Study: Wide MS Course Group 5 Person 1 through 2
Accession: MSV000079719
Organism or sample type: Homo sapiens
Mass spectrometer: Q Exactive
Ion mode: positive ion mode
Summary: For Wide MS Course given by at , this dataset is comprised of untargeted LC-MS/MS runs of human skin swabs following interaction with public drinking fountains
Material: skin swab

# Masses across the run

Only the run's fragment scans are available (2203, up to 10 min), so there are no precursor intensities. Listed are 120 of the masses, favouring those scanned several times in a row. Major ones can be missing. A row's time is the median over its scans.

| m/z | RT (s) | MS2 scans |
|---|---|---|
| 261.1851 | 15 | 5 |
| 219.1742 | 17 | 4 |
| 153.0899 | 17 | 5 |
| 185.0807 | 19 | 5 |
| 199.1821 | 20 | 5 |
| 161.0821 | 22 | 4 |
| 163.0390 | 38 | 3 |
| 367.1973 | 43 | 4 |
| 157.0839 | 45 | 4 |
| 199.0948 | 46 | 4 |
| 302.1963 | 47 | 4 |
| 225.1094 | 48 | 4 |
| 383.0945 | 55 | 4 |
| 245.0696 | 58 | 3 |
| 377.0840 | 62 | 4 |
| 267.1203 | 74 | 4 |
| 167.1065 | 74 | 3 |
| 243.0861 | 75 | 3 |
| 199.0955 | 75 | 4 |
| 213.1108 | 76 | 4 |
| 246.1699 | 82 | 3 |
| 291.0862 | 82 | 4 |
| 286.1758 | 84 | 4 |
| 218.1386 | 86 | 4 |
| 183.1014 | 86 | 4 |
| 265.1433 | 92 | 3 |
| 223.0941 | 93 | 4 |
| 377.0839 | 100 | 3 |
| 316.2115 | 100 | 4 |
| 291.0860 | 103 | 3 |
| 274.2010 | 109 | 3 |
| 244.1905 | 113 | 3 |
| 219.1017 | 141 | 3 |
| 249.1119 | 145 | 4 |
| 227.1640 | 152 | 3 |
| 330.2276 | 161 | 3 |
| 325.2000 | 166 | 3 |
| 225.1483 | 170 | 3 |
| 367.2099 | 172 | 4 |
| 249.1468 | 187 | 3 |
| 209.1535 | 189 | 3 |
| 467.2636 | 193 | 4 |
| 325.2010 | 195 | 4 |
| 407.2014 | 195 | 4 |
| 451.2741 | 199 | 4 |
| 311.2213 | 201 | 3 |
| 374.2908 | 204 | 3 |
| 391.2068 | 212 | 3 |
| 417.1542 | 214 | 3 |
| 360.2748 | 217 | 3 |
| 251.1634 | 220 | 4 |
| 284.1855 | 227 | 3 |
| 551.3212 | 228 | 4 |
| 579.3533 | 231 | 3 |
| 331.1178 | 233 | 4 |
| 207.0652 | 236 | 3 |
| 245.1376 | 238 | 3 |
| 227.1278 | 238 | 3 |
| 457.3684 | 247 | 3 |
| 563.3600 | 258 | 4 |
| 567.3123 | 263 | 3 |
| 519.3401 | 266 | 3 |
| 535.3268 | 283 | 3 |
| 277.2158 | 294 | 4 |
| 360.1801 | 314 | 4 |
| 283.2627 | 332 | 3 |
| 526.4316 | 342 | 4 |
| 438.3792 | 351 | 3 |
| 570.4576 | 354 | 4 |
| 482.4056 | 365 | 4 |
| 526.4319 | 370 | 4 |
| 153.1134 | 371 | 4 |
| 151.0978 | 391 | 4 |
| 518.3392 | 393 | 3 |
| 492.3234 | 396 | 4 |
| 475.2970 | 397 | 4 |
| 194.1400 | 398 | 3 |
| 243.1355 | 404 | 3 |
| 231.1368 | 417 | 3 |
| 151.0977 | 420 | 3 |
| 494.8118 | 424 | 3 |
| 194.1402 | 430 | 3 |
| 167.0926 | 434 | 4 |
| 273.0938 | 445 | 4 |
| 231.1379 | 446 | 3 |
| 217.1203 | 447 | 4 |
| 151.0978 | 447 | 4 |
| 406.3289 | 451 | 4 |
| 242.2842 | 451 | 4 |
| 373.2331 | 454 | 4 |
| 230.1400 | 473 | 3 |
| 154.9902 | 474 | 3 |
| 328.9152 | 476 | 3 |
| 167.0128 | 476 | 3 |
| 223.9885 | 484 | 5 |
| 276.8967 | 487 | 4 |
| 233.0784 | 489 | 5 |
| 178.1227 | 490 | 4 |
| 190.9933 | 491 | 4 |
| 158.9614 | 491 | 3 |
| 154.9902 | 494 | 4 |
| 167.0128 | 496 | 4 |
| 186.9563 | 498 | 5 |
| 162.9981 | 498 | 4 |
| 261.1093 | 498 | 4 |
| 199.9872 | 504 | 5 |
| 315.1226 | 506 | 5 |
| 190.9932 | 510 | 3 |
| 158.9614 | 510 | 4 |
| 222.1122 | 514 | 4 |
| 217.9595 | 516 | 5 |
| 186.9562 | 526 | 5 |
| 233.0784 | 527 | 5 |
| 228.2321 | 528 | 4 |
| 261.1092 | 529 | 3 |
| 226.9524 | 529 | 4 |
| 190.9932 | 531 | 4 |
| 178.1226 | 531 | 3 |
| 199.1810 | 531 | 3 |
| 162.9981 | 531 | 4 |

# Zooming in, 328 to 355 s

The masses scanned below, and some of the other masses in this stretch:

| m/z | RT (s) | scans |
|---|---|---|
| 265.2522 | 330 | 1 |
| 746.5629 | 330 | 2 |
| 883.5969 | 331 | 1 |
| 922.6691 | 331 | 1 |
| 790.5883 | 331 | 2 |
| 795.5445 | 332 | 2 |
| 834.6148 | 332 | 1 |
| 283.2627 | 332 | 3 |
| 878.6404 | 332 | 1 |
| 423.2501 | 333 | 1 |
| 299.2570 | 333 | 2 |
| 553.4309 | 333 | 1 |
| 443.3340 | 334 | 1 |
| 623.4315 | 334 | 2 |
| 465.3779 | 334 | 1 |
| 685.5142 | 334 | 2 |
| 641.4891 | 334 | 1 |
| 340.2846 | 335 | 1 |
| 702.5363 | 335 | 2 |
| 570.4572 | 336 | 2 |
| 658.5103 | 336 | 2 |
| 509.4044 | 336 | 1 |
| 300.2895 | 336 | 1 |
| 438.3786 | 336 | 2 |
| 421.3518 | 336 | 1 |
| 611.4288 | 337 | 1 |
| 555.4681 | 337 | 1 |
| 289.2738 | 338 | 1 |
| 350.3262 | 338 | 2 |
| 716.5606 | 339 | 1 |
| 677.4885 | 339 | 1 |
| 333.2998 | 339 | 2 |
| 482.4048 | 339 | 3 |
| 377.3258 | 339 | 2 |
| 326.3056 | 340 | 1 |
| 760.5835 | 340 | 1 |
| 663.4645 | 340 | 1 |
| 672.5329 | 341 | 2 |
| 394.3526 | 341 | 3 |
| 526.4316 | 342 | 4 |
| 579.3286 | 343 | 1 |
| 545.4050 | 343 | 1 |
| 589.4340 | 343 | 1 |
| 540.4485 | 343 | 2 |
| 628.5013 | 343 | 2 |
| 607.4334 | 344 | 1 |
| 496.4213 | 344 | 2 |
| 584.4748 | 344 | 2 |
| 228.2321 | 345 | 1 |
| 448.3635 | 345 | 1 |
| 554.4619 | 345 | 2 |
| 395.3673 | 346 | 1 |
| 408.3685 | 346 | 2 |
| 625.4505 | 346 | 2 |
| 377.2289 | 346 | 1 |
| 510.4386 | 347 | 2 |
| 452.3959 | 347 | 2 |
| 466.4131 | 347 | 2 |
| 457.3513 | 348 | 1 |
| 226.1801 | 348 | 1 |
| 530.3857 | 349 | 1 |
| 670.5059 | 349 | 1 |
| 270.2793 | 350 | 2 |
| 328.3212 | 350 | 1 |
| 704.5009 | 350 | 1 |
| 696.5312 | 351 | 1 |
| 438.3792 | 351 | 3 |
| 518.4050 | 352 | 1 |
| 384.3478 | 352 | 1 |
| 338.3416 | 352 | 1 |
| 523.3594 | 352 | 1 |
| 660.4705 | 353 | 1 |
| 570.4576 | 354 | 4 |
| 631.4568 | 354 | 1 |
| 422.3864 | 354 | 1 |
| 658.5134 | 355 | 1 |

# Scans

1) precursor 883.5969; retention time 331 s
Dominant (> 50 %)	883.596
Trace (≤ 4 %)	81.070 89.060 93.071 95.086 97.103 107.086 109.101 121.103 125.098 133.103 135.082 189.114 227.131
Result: Best ion formula, uncertain: C43H88NaO16+. Another ion of the same compound would help confirm this.

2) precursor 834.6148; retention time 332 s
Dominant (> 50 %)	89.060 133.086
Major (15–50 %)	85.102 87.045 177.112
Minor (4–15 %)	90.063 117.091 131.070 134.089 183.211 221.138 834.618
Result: Tentatively CCCCCCCCCCCCCOCCOCCOCCOCCOCCOCCOCCOCCOCCOCCOCCOCCOCCOCCO or a related isomer (C41H84O15, [M+NH4]+).
Fragment ions: 834.618: C41H88NO15+ (precursor); 221.138: C10H21O5+; 183.211: C13H27+; 177.112: C8H17O4+; 131.070: C6H11O3+; 117.091: C6H13O2+; 89.060: C4H9O2+; 87.045: C4H7O2+; 85.102: C6H13+
Structure candidates for C41H84O15 [M+NH4]+, most likely first: CCCCCCCCCCCCCOCCOCCOCCOCCOCCOCCOCCOCCOCCOCCOCCOCCOCCOCCO: 0.37; CC(C)CCCCCCCCCCOCCOCCOCCOCCOCCOCCOCCOCCOCCOCCOCCOCCOCCOCCO: 0.05; not listed: 0.58

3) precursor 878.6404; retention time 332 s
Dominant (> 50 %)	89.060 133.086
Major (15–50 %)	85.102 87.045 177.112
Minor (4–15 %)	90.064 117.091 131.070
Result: Likely formula C43H88O16 ([M+NH4]+, ion C43H92NO16+).
Fragment ions: 177.112: C8H17O4+; 131.070: C6H11O3+; 117.091: C6H13O2+; 89.060: C4H9O2+; 87.045: C4H7O2+; 85.102: C6H13+
Structure candidates for C43H88O16 [M+NH4]+, most likely first: CCCCCCCCCCCCCOCCOCCOCCOCCOCCOCCOCCOCCOCCOCCOCCOCCOCCOCCOCCO: 0.36; CC(C)CCCCCCCCCCOCCOCCOCCOCCOCCOCCOCCOCCOCCOCCOCCOCCOCCOCCOCCO: 0.07; not listed: 0.57

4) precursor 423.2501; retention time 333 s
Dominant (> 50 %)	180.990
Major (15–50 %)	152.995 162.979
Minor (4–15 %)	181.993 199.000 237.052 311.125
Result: Likely dibutyl 2-dibutoxyphosphorylbutanedioate, CCCCOC(=O)CC(C(=O)OCCCC)P(=O)(OCCCC)OCCCC (C20H39O7P, [M+H]+).
Fragment ions: 311.125: C12H24O7P+; 237.052: C8H14O6P+; 199.000: C4H8O7P+; 180.990: C4H6O6P+; 162.979: C4H4O5P+; 152.995: C3H6O5P+
Structure candidates for C20H39O7P [M+H]+, most likely first: dibutyl 2-dibutoxyphosphorylbutanedioate, CCCCOC(=O)CC(C(=O)OCCCC)P(=O)(OCCCC)OCCCC: 0.75; not listed: 0.25

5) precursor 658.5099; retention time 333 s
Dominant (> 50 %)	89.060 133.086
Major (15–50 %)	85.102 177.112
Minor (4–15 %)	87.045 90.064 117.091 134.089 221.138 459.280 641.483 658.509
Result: Tentatively C13-Alcohol-10-ethoxylate, CCCCCCCCCCCCCOCCOCCOCCOCCOCCOCCOCCOCCOCCOCCO or a related isomer (C33H68O11, [M+NH4]+).
Fragment ions: 658.509: C33H72NO11+ (precursor); 641.483: C33H69O11+ (NH3 lost); 459.280: C20H43O11+; 221.138: C10H21O5+; 177.112: C8H17O4+; 117.091: C6H13O2+; 89.060: C4H9O2+; 87.045: C4H7O2+; 85.102: C6H13+
Structure candidates for C33H68O11 [M+NH4]+, most likely first: C13-Alcohol-10-ethoxylate, CCCCCCCCCCCCCOCCOCCOCCOCCOCCOCCOCCOCCOCCOCCO: 0.41; CC(C)CCCCCCCCCCOCCOCCOCCOCCOCCOCCOCCOCCOCCOCCO: 0.05; not listed: 0.54

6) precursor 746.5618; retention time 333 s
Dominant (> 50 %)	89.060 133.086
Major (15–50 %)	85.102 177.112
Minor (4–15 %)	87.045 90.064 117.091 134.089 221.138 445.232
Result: Tentatively CCCCCCCCCCCCCOCCOCCOCCOCCOCCOCCOCCOCCOCCOCCOCCOCCO or a related isomer (C37H76O13, [M+NH4]+).
Fragment ions: 221.138: C10H21O5+; 177.112: C8H17O4+; 117.091: C6H13O2+; 89.060: C4H9O2+; 87.045: C4H7O2+; 85.102: C6H13+
Structure candidates for C37H76O13 [M+NH4]+, most likely first: CCCCCCCCCCCCCOCCOCCOCCOCCOCCOCCOCCOCCOCCOCCOCCOCCO: 0.37; CC(C)CCCCCCCCCCOCCOCCOCCOCCOCCOCCOCCOCCOCCOCCOCCOCCO: 0.04; not listed: 0.59

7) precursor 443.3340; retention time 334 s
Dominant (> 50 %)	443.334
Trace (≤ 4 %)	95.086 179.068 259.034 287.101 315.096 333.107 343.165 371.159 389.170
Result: Composition C23H48NaO6+; not identified further. Another ion of the same compound would help confirm this.

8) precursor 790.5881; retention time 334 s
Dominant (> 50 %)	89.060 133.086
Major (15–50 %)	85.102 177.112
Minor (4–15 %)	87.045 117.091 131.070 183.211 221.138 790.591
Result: Likely formula C39H80O14 ([M+NH4]+, ion C39H84NO14+).
Fragment ions: 790.591: C39H84NO14+ (precursor); 221.138: C10H21O5+; 183.211: C13H27+; 177.112: C8H17O4+; 131.070: C6H11O3+; 117.091: C6H13O2+; 89.060: C4H9O2+; 87.045: C4H7O2+; 85.102: C6H13+
Structure candidates for C39H80O14 [M+NH4]+, most likely first: CCCCCCCCCCCCCOCCOCCOCCOCCOCCOCCOCCOCCOCCOCCOCCOCCOCCO: 0.45; CC(C)CCCCCCCCCCOCCOCCOCCOCCOCCOCCOCCOCCOCCOCCOCCOCCOCCO: 0.05; not listed: 0.50

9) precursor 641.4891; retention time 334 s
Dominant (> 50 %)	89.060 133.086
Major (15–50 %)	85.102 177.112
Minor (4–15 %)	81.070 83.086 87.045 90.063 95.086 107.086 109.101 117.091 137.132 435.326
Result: Fragments with one fitting formula: 137.132 C10H17+, 117.091 C6H13O2+, 109.101 C8H13+, 107.086 C8H11+, 95.086 C7H11+, 89.060 C4H9O2+, 87.045 C4H7O2+, 85.102 C6H13+, 81.070 C6H9+.

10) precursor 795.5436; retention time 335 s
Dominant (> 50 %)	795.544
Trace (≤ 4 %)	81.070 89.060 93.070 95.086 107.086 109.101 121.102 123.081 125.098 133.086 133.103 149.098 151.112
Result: Comes out with scan 8, and the two masses fit one molecule, C39H80O14, as [M+NH4]+ there and [M+Na]+ here. That would make the ion C39H80NaO14+.
Fragment ions: 795.544: C39H80NaO14+ (precursor); 151.112: C10H15O+; 109.101: C8H13+; 107.086: C8H11+; 95.086: C7H11+; 93.070: C7H9+; 89.060: C4H9O2+; 81.070: C6H9+

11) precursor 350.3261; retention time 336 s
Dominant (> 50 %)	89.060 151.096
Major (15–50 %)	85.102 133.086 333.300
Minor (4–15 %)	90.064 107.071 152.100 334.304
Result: Tentatively 2-[2-(2-tridecoxyethoxy)ethoxy]ethanol, CCCCCCCCCCCCCOCCOCCOCCO or a related isomer (C19H40O4, [M+NH4]+).
Fragment ions: 333.300: C19H41O4+ (NH3 lost); 151.096: C6H15O4+; 107.071: C4H11O3+; 85.102: C6H13+

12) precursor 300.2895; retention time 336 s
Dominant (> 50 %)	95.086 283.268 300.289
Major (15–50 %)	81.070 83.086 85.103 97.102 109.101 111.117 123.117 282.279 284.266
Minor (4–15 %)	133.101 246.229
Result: Composition C18H38NO2+; not identified further.
Fragment ions: 300.289: C18H38NO2+ (precursor); 282.279: C18H36NO+ (H2O lost); 123.117: C9H15+; 111.117: C8H15+; 109.101: C8H13+; 97.102: C7H13+; 95.086: C7H11+; 83.086: C6H11+; 81.070: C6H9+

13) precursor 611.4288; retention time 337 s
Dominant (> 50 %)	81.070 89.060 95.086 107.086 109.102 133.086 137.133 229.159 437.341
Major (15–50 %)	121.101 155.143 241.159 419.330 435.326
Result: Fragments with one fitting formula: 155.143 C10H19O+, 137.133 C10H17+, 109.102 C8H13+, 107.086 C8H11+, 95.086 C7H11+, 89.060 C4H9O2+, 81.070 C6H9+. Ranked ion formulas (unconfirmed): C33H59N2O8+ 0.10.

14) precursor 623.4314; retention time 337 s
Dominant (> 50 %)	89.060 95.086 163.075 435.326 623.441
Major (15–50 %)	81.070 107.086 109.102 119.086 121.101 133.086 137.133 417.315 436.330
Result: Fragments with one fitting formula: 137.133 C10H17+, 119.086 C9H11+, 109.102 C8H13+, 107.086 C8H11+, 95.086 C7H11+, 89.060 C4H9O2+, 81.070 C6H9+.

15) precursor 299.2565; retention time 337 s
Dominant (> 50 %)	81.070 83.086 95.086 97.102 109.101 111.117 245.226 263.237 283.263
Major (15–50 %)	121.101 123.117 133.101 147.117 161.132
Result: Likely formula C18H34O3 ([M+H]+, ion C18H35O3+).
Fragment ions: 263.237: C18H31O+ (2 H2O lost); 245.226: C18H29+ (3 H2O lost); 161.132: C12H17+; 147.117: C11H15+; 123.117: C9H15+; 111.117: C8H15+; 109.101: C8H13+; 97.102: C7H13+; 95.086: C7H11+; 83.086: C6H11+; 81.070: C6H9+
Structure candidates for C18H34O3 [M+H]+, most likely first: FA 18:1+1O, CCCCCCCCC1OC1CCCCCCCC(=O)O: 0.31; 10-Oxooctadecanoic acid, CCCCCCCCC(=O)CCCCCCCCC(=O)O: 0.05; 12-Oxooctadecanoic acid, CCCCCCC(=O)CCCCCCCCCCC(=O)O: 0.04; not listed: 0.60

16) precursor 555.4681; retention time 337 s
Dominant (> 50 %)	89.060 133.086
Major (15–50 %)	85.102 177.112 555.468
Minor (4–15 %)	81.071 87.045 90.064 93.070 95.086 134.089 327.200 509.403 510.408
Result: Fragments with one fitting formula: 95.086 C7H11+, 93.070 C7H9+, 89.060 C4H9O2+, 87.045 C4H7O2+, 85.102 C6H13+, 81.071 C6H9+.

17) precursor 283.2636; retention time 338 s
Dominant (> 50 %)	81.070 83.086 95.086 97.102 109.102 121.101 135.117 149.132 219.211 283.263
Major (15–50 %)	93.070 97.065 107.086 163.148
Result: Level 3: C18H34O2 | [M+H]+ | FA 18:1 or isomer.
Fragment ions: 283.263: C18H35O2+ (precursor); 219.211: C16H27+; 149.132: C11H17+; 135.117: C10H15+; 109.102: C8H13+; 107.086: C8H11+; 97.102: C7H13+; 97.065: C6H9O+; 95.086: C7H11+; 93.070: C7H9+; 83.086: C6H11+; 81.070: C6H9+

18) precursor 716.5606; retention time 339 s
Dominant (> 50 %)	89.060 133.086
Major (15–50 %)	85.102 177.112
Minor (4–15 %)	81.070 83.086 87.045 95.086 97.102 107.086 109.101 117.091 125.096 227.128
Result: Fragments with one fitting formula: 117.091 C6H13O2+, 109.101 C8H13+, 97.102 C7H13+, 95.086 C7H11+, 89.060 C4H9O2+, 87.045 C4H7O2+, 85.102 C6H13+, 83.086 C6H11+, 81.070 C6H9+.

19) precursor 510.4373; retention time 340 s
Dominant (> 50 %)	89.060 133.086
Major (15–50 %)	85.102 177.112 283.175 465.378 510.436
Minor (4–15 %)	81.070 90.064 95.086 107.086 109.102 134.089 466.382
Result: Likely formula C27H56O7 ([M+NH4]+, ion C27H60NO7+). A better scan would help confirm this.
Fragment ions: 510.436: C27H60NO7+ (precursor); 465.378: C25H53O7+ (C2H7N lost); 283.175: C12H27O7+; 109.102: C8H13+; 107.086: C8H11+; 95.086: C7H11+; 85.102: C6H13+; 81.070: C6H9+
Structure candidates for C27H56O7 [M+NH4]+, most likely first: CCCCCCCCCCCCCCCOCCOCCOCCOCCOCCOCCO: 0.37; not listed: 0.63

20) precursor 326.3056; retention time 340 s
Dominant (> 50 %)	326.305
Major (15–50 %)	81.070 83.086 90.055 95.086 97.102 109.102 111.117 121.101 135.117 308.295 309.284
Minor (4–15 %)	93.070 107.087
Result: Tentatively the lipid NAE 18:1 (C20H39NO2, [M+H]+).
Fragment ions: 326.305: C20H40NO2+ (precursor); 308.295: C20H38NO+ (H2O lost); 135.117: C10H15+; 111.117: C8H15+; 109.102: C8H13+; 97.102: C7H13+; 95.086: C7H11+; 93.070: C7H9+; 90.055: C3H8NO2+; 83.086: C6H11+; 81.070: C6H9+

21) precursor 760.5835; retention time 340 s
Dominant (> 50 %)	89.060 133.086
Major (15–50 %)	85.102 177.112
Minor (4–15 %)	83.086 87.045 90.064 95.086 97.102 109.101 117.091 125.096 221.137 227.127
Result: Fragments with one fitting formula: 117.091 C6H13O2+, 97.102 C7H13+, 95.086 C7H11+, 89.060 C4H9O2+, 87.045 C4H7O2+, 85.102 C6H13+.

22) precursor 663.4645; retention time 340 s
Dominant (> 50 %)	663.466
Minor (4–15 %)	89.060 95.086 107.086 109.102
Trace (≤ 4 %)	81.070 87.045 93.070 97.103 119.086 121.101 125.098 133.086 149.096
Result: Comes out with scan 5, and together they fit one molecule, C33H68O11, as [M+NH4]+ there and [M+Na]+ here. Tentatively C13-Alcohol-10-ethoxylate, CCCCCCCCCCCCCOCCOCCOCCOCCOCCOCCOCCOCCOCCOCCO or a related isomer (C33H68O11, [M+Na]+). Likely class: Organooxygen compounds. Another ion of the same compound would help confirm this.
Fragment ions: 663.466: C33H68NaO11+ (precursor); 149.096: C10H13O+; 119.086: C9H11+; 109.102: C8H13+; 107.086: C8H11+; 95.086: C7H11+; 93.070: C7H9+; 89.060: C4H9O2+; 81.070: C6H9+

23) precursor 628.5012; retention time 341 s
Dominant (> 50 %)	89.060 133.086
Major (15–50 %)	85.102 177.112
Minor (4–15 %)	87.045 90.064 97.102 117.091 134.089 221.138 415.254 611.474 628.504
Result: Tentatively CCCCCCCCCCCCCCOCCOCCOCCOCCOCCOCCOCCOCCOCCO or a related isomer (C32H66O10, [M+NH4]+). Likely class: Organooxygen compounds.
Fragment ions: 628.504: C32H70NO10+ (precursor); 611.474: C32H67O10+ (NH3 lost); 415.254: C18H39O10+; 221.138: C10H21O5+; 177.112: C8H17O4+; 117.091: C6H13O2+; 97.102: C7H13+; 89.060: C4H9O2+; 87.045: C4H7O2+; 85.102: C6H13+

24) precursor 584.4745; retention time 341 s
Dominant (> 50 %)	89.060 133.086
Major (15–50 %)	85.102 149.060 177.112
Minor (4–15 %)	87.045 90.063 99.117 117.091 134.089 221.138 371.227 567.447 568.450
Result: Tentatively CCCCCCCCCCCCCCOCCOCCOCCOCCOCCOCCOCCOCCO or a related isomer (C30H62O9, [M+NH4]+). Likely class: Organooxygen compounds.
Fragment ions: 567.447: C30H63O9+ (NH3 lost); 371.227: C16H35O9+; 221.138: C10H21O5+; 177.112: C8H17O4+; 149.060: C9H9O2+; 117.091: C6H13O2+; 99.117: C7H15+; 89.060: C4H9O2+; 87.045: C4H7O2+; 85.102: C6H13+

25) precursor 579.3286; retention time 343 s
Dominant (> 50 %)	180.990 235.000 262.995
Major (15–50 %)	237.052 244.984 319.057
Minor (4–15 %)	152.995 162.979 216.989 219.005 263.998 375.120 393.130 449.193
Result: Best ion formula, uncertain: C28H52O10P+.
Fragment ions: 449.193: C20H34O9P+; 393.130: C16H26O9P+; 262.995: C8H8O8P+; 244.984: C8H6O7P+; 237.052: C8H14O6P+; 235.000: C7H8O7P+; 219.005: C7H8O6P+; 216.989: C7H6O6P+; 180.990: C4H6O6P+; 162.979: C4H4O5P+; 152.995: C3H6O5P+

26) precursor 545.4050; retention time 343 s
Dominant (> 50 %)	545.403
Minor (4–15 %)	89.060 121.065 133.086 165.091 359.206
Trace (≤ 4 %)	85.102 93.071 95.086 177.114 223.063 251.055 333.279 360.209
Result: Fragments with one fitting formula: 121.065 C8H9O+, 95.086 C7H11+, 89.060 C4H9O2+, 85.102 C6H13+.

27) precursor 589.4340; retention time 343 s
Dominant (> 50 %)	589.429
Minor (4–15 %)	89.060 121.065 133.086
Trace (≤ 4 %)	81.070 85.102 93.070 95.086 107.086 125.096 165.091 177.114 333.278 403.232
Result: Fragments with one fitting formula: 121.065 C8H9O+, 107.086 C8H11+, 95.086 C7H11+, 93.070 C7H9+, 89.060 C4H9O2+, 85.102 C6H13+, 81.070 C6H9+.

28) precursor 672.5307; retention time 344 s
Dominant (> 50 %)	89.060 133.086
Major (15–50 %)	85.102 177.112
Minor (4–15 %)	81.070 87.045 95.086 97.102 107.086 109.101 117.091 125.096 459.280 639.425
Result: Fragments with one fitting formula: 117.091 C6H13O2+, 109.101 C8H13+, 107.086 C8H11+, 97.102 C7H13+, 95.086 C7H11+, 89.060 C4H9O2+, 87.045 C4H7O2+, 85.102 C6H13+, 81.070 C6H9+.

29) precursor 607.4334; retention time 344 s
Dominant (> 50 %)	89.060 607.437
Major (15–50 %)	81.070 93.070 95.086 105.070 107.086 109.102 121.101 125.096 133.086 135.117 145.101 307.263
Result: Fragments with one fitting formula: 145.101 C11H13+, 135.117 C10H15+, 109.102 C8H13+, 107.086 C8H11+, 105.070 C8H9+, 95.086 C7H11+, 93.070 C7H9+, 89.060 C4H9O2+, 81.070 C6H9+. Ranked ion formulas (unconfirmed): C34H59N2O7+ 0.23.

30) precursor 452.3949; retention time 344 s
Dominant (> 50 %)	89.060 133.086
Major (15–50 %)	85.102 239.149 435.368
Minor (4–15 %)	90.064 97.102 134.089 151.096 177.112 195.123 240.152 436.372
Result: Likely CCCCCCCCCCCCCCOCCOCCOCCOCCOCCO or a close isomer (C24H50O6, [M+NH4]+). Likely class: Organooxygen compounds.
Fragment ions: 435.368: C24H51O6+ (NH3 lost); 239.149: C10H23O6+; 195.123: C8H19O5+; 151.096: C6H15O4+; 97.102: C7H13+; 85.102: C6H13+

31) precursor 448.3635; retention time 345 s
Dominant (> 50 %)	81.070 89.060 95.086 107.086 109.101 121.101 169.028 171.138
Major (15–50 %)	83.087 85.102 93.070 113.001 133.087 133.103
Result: Fragments with one fitting formula: 109.101 C8H13+, 107.086 C8H11+, 95.086 C7H11+, 93.070 C7H9+, 89.060 C4H9O2+, 85.102 C6H13+, 81.070 C6H9+.

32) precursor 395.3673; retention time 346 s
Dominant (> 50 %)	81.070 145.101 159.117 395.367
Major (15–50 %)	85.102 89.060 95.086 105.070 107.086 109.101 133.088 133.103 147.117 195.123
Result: Best ion formula, uncertain: C29H47+.
Fragment ions: 395.367: C29H47+ (precursor); 159.117: C12H15+; 147.117: C11H15+; 145.101: C11H13+; 109.101: C8H13+; 107.086: C8H11+; 105.070: C8H9+; 95.086: C7H11+; 85.102: C6H13+; 81.070: C6H9+
Structure candidates, most likely first: Ikshusterol, CCC(CCC(C)C1CCC2C3C(O)C=C4CC(O)CCC4(C)C3CCC12C)C(C)C as [M+H-2H2O]+: 0.19; Stigmast-4-ene-3,6-diol, CCC(CCC(C)C1CCC2C3CC(O)C4=CC(O)CCC4(C)C3CCC12C)C(C)C as [M+H-2H2O]+: 0.04; CCC(CCC(C)C1CCC2C3C=CC4=CC=CCC4(C)C3CCC12C)C(C)C as [M+H]+: 0.04; not listed: 0.73

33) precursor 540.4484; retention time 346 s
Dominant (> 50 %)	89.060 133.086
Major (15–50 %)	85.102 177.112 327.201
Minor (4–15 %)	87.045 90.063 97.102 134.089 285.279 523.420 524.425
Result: Tentatively CCCCCCCCCCCCCCOCCOCCOCCOCCOCCOCCOCCO or a related isomer (C28H58O8, [M+NH4]+).
Fragment ions: 523.420: C28H59O8+ (NH3 lost); 327.201: C14H31O8+; 285.279: C18H37O2+; 97.102: C7H13+; 87.045: C4H7O2+; 85.102: C6H13+

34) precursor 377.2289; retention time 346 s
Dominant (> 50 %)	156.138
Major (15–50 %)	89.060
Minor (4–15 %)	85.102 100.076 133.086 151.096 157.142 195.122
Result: Fragments with one fitting formula: 156.138 C9H18NO+, 100.076 C5H10NO+, 89.060 C4H9O2+, 85.102 C6H13+. Ranked ion formulas (unconfirmed): C17H33N2O7+ 0.18.

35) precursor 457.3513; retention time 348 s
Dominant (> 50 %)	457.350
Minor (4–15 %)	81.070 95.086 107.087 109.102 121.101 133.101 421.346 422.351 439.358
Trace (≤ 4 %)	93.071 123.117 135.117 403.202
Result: Comes out with scan 30, and together they fit one molecule, C24H50O6, as [M+NH4]+ there and [M+Na]+ here. The ion is then C24H50NaO6+.

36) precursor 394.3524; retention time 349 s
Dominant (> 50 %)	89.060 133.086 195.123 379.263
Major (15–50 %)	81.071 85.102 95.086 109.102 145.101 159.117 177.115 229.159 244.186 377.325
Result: Best ion formula, uncertain: C21H48NO5+.
Fragment ions: 377.325: C21H45O5+ (NH3 lost); 195.123: C8H19O5+; 159.117: C12H15+; 145.101: C11H13+; 109.102: C8H13+; 95.086: C7H11+; 85.102: C6H13+; 81.071: C6H9+
Structure candidates for C21H44O5 [M+NH4]+, most likely first: 2-[2-[2-(2-tridecoxyethoxy)ethoxy]ethoxy]ethanol, CCCCCCCCCCCCCOCCOCCOCCOCCO: 0.31; 2-[2-[2-[2-(11-methyldodecoxy)ethoxy]ethoxy]ethoxy]ethanol, CC(C)CCCCCCCCCCOCCOCCOCCOCCO: 0.05; not listed: 0.64

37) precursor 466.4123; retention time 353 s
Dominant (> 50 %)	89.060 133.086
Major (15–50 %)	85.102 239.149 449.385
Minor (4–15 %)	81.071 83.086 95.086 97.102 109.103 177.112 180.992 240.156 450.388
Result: Tentatively CCCCCCCCCCCCCCCOCCOCCOCCOCCOCCO or a related isomer (C25H52O6, [M+NH4]+). Likely class: Organooxygen compounds.
Fragment ions: 449.385: C25H53O6+ (NH3 lost); 239.149: C10H23O6+; 97.102: C7H13+; 95.086: C7H11+; 85.102: C6H13+; 83.086: C6H11+; 81.071: C6H9+

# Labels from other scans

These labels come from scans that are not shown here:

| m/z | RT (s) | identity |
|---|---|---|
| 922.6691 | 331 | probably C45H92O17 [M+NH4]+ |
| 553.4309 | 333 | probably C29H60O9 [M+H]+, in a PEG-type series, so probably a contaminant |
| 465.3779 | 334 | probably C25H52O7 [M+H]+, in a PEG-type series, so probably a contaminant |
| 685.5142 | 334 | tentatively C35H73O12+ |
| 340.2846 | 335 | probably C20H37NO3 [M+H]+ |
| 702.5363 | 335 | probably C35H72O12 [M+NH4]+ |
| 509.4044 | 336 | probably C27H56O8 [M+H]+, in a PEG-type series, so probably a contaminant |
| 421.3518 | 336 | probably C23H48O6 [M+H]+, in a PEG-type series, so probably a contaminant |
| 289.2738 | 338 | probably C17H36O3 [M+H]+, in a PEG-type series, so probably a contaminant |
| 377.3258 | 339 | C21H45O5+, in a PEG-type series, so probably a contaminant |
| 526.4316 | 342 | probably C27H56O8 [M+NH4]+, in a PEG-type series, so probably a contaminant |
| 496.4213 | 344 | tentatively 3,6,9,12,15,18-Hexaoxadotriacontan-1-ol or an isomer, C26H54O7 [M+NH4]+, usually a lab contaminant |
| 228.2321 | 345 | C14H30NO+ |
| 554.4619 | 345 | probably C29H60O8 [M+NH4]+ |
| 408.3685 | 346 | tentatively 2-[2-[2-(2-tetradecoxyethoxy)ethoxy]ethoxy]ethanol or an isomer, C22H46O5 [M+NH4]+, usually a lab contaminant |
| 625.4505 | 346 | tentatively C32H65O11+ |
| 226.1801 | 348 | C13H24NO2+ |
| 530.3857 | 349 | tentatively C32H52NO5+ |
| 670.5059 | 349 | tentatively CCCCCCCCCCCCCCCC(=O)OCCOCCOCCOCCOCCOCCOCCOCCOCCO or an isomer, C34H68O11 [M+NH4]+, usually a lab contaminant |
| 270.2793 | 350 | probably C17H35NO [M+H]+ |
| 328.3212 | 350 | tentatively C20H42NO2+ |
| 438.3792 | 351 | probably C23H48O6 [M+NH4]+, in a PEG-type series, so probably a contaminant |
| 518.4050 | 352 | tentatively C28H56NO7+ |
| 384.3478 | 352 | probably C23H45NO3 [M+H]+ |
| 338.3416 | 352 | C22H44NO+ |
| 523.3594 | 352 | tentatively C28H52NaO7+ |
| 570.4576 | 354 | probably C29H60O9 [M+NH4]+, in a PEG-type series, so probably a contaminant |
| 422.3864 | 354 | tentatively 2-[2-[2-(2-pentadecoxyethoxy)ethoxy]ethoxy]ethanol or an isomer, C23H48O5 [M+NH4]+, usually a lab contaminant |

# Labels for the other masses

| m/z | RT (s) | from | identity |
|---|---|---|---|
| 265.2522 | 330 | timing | probably [M+H-H2O]+ of the molecule that gives 283.2627 (tentatively FA 18:1 or an isomer) |
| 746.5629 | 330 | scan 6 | tentatively CCCCCCCCCCCCCOCCOCCOCCOCCOCCOCCOCCOCCOCCOCCOCCOCCO or an isomer, C37H76O13 [M+NH4]+, usually a lab contaminant |
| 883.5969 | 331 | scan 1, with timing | probably [M+Na]+ of the molecule that gives 878.6404 (C43H88O16) |
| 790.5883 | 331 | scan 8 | probably C39H80O14 [M+NH4]+ |
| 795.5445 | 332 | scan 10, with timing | probably [M+Na]+ of the molecule that gives 790.5883 (C39H80O14) |
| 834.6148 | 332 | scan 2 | tentatively CCCCCCCCCCCCCOCCOCCOCCOCCOCCOCCOCCOCCOCCOCCOCCOCCOCCOCCO or an isomer, C41H84O15 [M+NH4]+, usually a lab contaminant |
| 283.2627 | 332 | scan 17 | tentatively FA 18:1 or an isomer, C18H34O2 [M+H]+ |
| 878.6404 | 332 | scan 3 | probably C43H88O16 [M+NH4]+ |
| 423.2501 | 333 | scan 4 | likely dibutyl 2-dibutoxyphosphorylbutanedioate, C20H39O7P [M+H]+, usually a lab contaminant |
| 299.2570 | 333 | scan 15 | probably C18H34O3 [M+H]+ |
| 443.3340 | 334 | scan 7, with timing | probably [M+Na]+ of the molecule that gives 421.3518 (C23H48O6), in a PEG-type series, so probably a contaminant |
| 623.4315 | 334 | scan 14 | unknown |
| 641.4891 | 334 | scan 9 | unknown |
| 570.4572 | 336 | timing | probably [M+NH4]+ of the molecule that gives 553.4309 (C29H60O9), in a PEG-type series, so probably a contaminant |
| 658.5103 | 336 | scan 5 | tentatively C13-Alcohol-10-ethoxylate or an isomer, C33H68O11 [M+NH4]+, usually a lab contaminant |
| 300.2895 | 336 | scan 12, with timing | probably [M+NH4]+ of the molecule that gives 283.2627 (tentatively FA 18:1 or an isomer) |
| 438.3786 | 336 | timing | probably [M+NH4]+ of the molecule that gives 421.3518 (C23H48O6), in a PEG-type series, so probably a contaminant |
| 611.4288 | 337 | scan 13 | unknown |
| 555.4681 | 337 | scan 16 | unknown |
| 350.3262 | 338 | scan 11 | tentatively 2-[2-(2-tridecoxyethoxy)ethoxy]ethanol or an isomer, C19H40O4 [M+NH4]+, usually a lab contaminant |
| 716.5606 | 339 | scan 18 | unknown |
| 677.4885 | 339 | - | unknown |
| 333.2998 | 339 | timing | probably [M+H]+ of the molecule that gives 350.3262 (tentatively 2-[2-(2-tridecoxyethoxy)ethoxy]ethanol or an isomer), usually a lab contaminant |
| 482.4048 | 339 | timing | probably [M+NH4]+ of the molecule that gives 465.3779 (C25H52O7), in a PEG-type series, so probably a contaminant |
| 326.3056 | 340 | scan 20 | tentatively NAE 18:1, C20H39NO2 [M+H]+ |
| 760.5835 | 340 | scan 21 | unknown |
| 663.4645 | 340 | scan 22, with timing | probably [M+Na]+ of the molecule that gives 658.5103 (tentatively C13-Alcohol-10-ethoxylate or an isomer), usually a lab contaminant |
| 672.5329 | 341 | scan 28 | unknown |
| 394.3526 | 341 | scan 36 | tentatively C21H48NO5+, in a PEG-type series, so probably a contaminant |
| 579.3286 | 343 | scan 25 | tentatively C28H52O10P+ |
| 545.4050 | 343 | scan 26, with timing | probably [M+Na]+ of the molecule that gives 540.4485 (tentatively CCCCCCCCCCCCCCOCCOCCOCCOCCOCCOCCOCCO or an isomer), usually a lab contaminant |
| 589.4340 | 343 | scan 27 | unknown |
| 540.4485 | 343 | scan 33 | tentatively CCCCCCCCCCCCCCOCCOCCOCCOCCOCCOCCOCCO or an isomer, C28H58O8 [M+NH4]+, usually a lab contaminant |
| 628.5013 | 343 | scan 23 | tentatively CCCCCCCCCCCCCCOCCOCCOCCOCCOCCOCCOCCOCCOCCO or an isomer, C32H66O10 [M+NH4]+, usually a lab contaminant |
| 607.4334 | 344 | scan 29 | unknown |
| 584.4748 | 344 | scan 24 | tentatively CCCCCCCCCCCCCCOCCOCCOCCOCCOCCOCCOCCOCCO or an isomer, C30H62O9 [M+NH4]+, usually a lab contaminant |
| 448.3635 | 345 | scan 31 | unknown |
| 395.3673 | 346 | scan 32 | tentatively C29H47+ |
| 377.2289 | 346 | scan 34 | unknown |
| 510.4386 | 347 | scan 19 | probably C27H56O7 [M+NH4]+ |
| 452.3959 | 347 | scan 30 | likely CCCCCCCCCCCCCCOCCOCCOCCOCCOCCO or an isomer, C24H50O6 [M+NH4]+, usually a lab contaminant |
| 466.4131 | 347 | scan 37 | tentatively CCCCCCCCCCCCCCCOCCOCCOCCOCCOCCO or an isomer, C25H52O6 [M+NH4]+, usually a lab contaminant |
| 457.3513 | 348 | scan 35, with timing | probably [M+Na]+ of the molecule that gives 452.3959 (likely CCCCCCCCCCCCCCOCCOCCOCCOCCOCCO or an isomer), usually a lab contaminant |
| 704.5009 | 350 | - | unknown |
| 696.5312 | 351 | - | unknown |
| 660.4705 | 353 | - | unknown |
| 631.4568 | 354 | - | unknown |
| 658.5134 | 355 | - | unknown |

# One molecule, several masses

- At 331 s, 2 masses probably come from one molecule, C39H80O14: 790.5883 [M+NH4]+ and 795.5445 [M+Na]+.
- At 332 s, 3 masses probably come from one molecule, tentatively FA 18:1 or an isomer (C18H34O2): 283.2627 [M+H]+, 300.2895 [M+NH4]+ and 265.2522 [M+H-H2O]+.
- At 332 s, 2 masses probably come from one molecule, C43H88O16: 878.6404 [M+NH4]+ and 883.5969 [M+Na]+.
- At 333 s, 2 masses probably come from one molecule, C29H60O9, in a PEG-type series, so probably a contaminant: 553.4309 [M+H]+ and 570.4572 [M+NH4]+.
- At 334 s, 2 masses probably come from one molecule, C25H52O7, in a PEG-type series, so probably a contaminant: 465.3779 [M+H]+ and 482.4048 [M+NH4]+.
- At 336 s, 2 masses probably come from one molecule, tentatively C13-Alcohol-10-ethoxylate or an isomer (C33H68O11), usually a lab contaminant: 658.5103 [M+NH4]+ and 663.4645 [M+Na]+.
- At 336 s, 3 masses probably come from one molecule, C23H48O6, in a PEG-type series, so probably a contaminant: 421.3518 [M+H]+, 443.3340 [M+Na]+ and 438.3786 [M+NH4]+.
- At 338 s, 2 masses probably come from one molecule, tentatively 2-[2-(2-tridecoxyethoxy)ethoxy]ethanol or an isomer (C19H40O4), usually a lab contaminant: 350.3262 [M+NH4]+ and 333.2998 [M+H]+.
- At 343 s, 2 masses probably come from one molecule, tentatively CCCCCCCCCCCCCCOCCOCCOCCOCCOCCOCCOCCO or an isomer (C28H58O8), usually a lab contaminant: 540.4485 [M+NH4]+ and 545.4050 [M+Na]+.
- At 347 s, 2 masses probably come from one molecule, likely CCCCCCCCCCCCCCOCCOCCOCCOCCOCCO or an isomer (C24H50O6), usually a lab contaminant: 452.3959 [M+NH4]+ and 457.3513 [M+Na]+.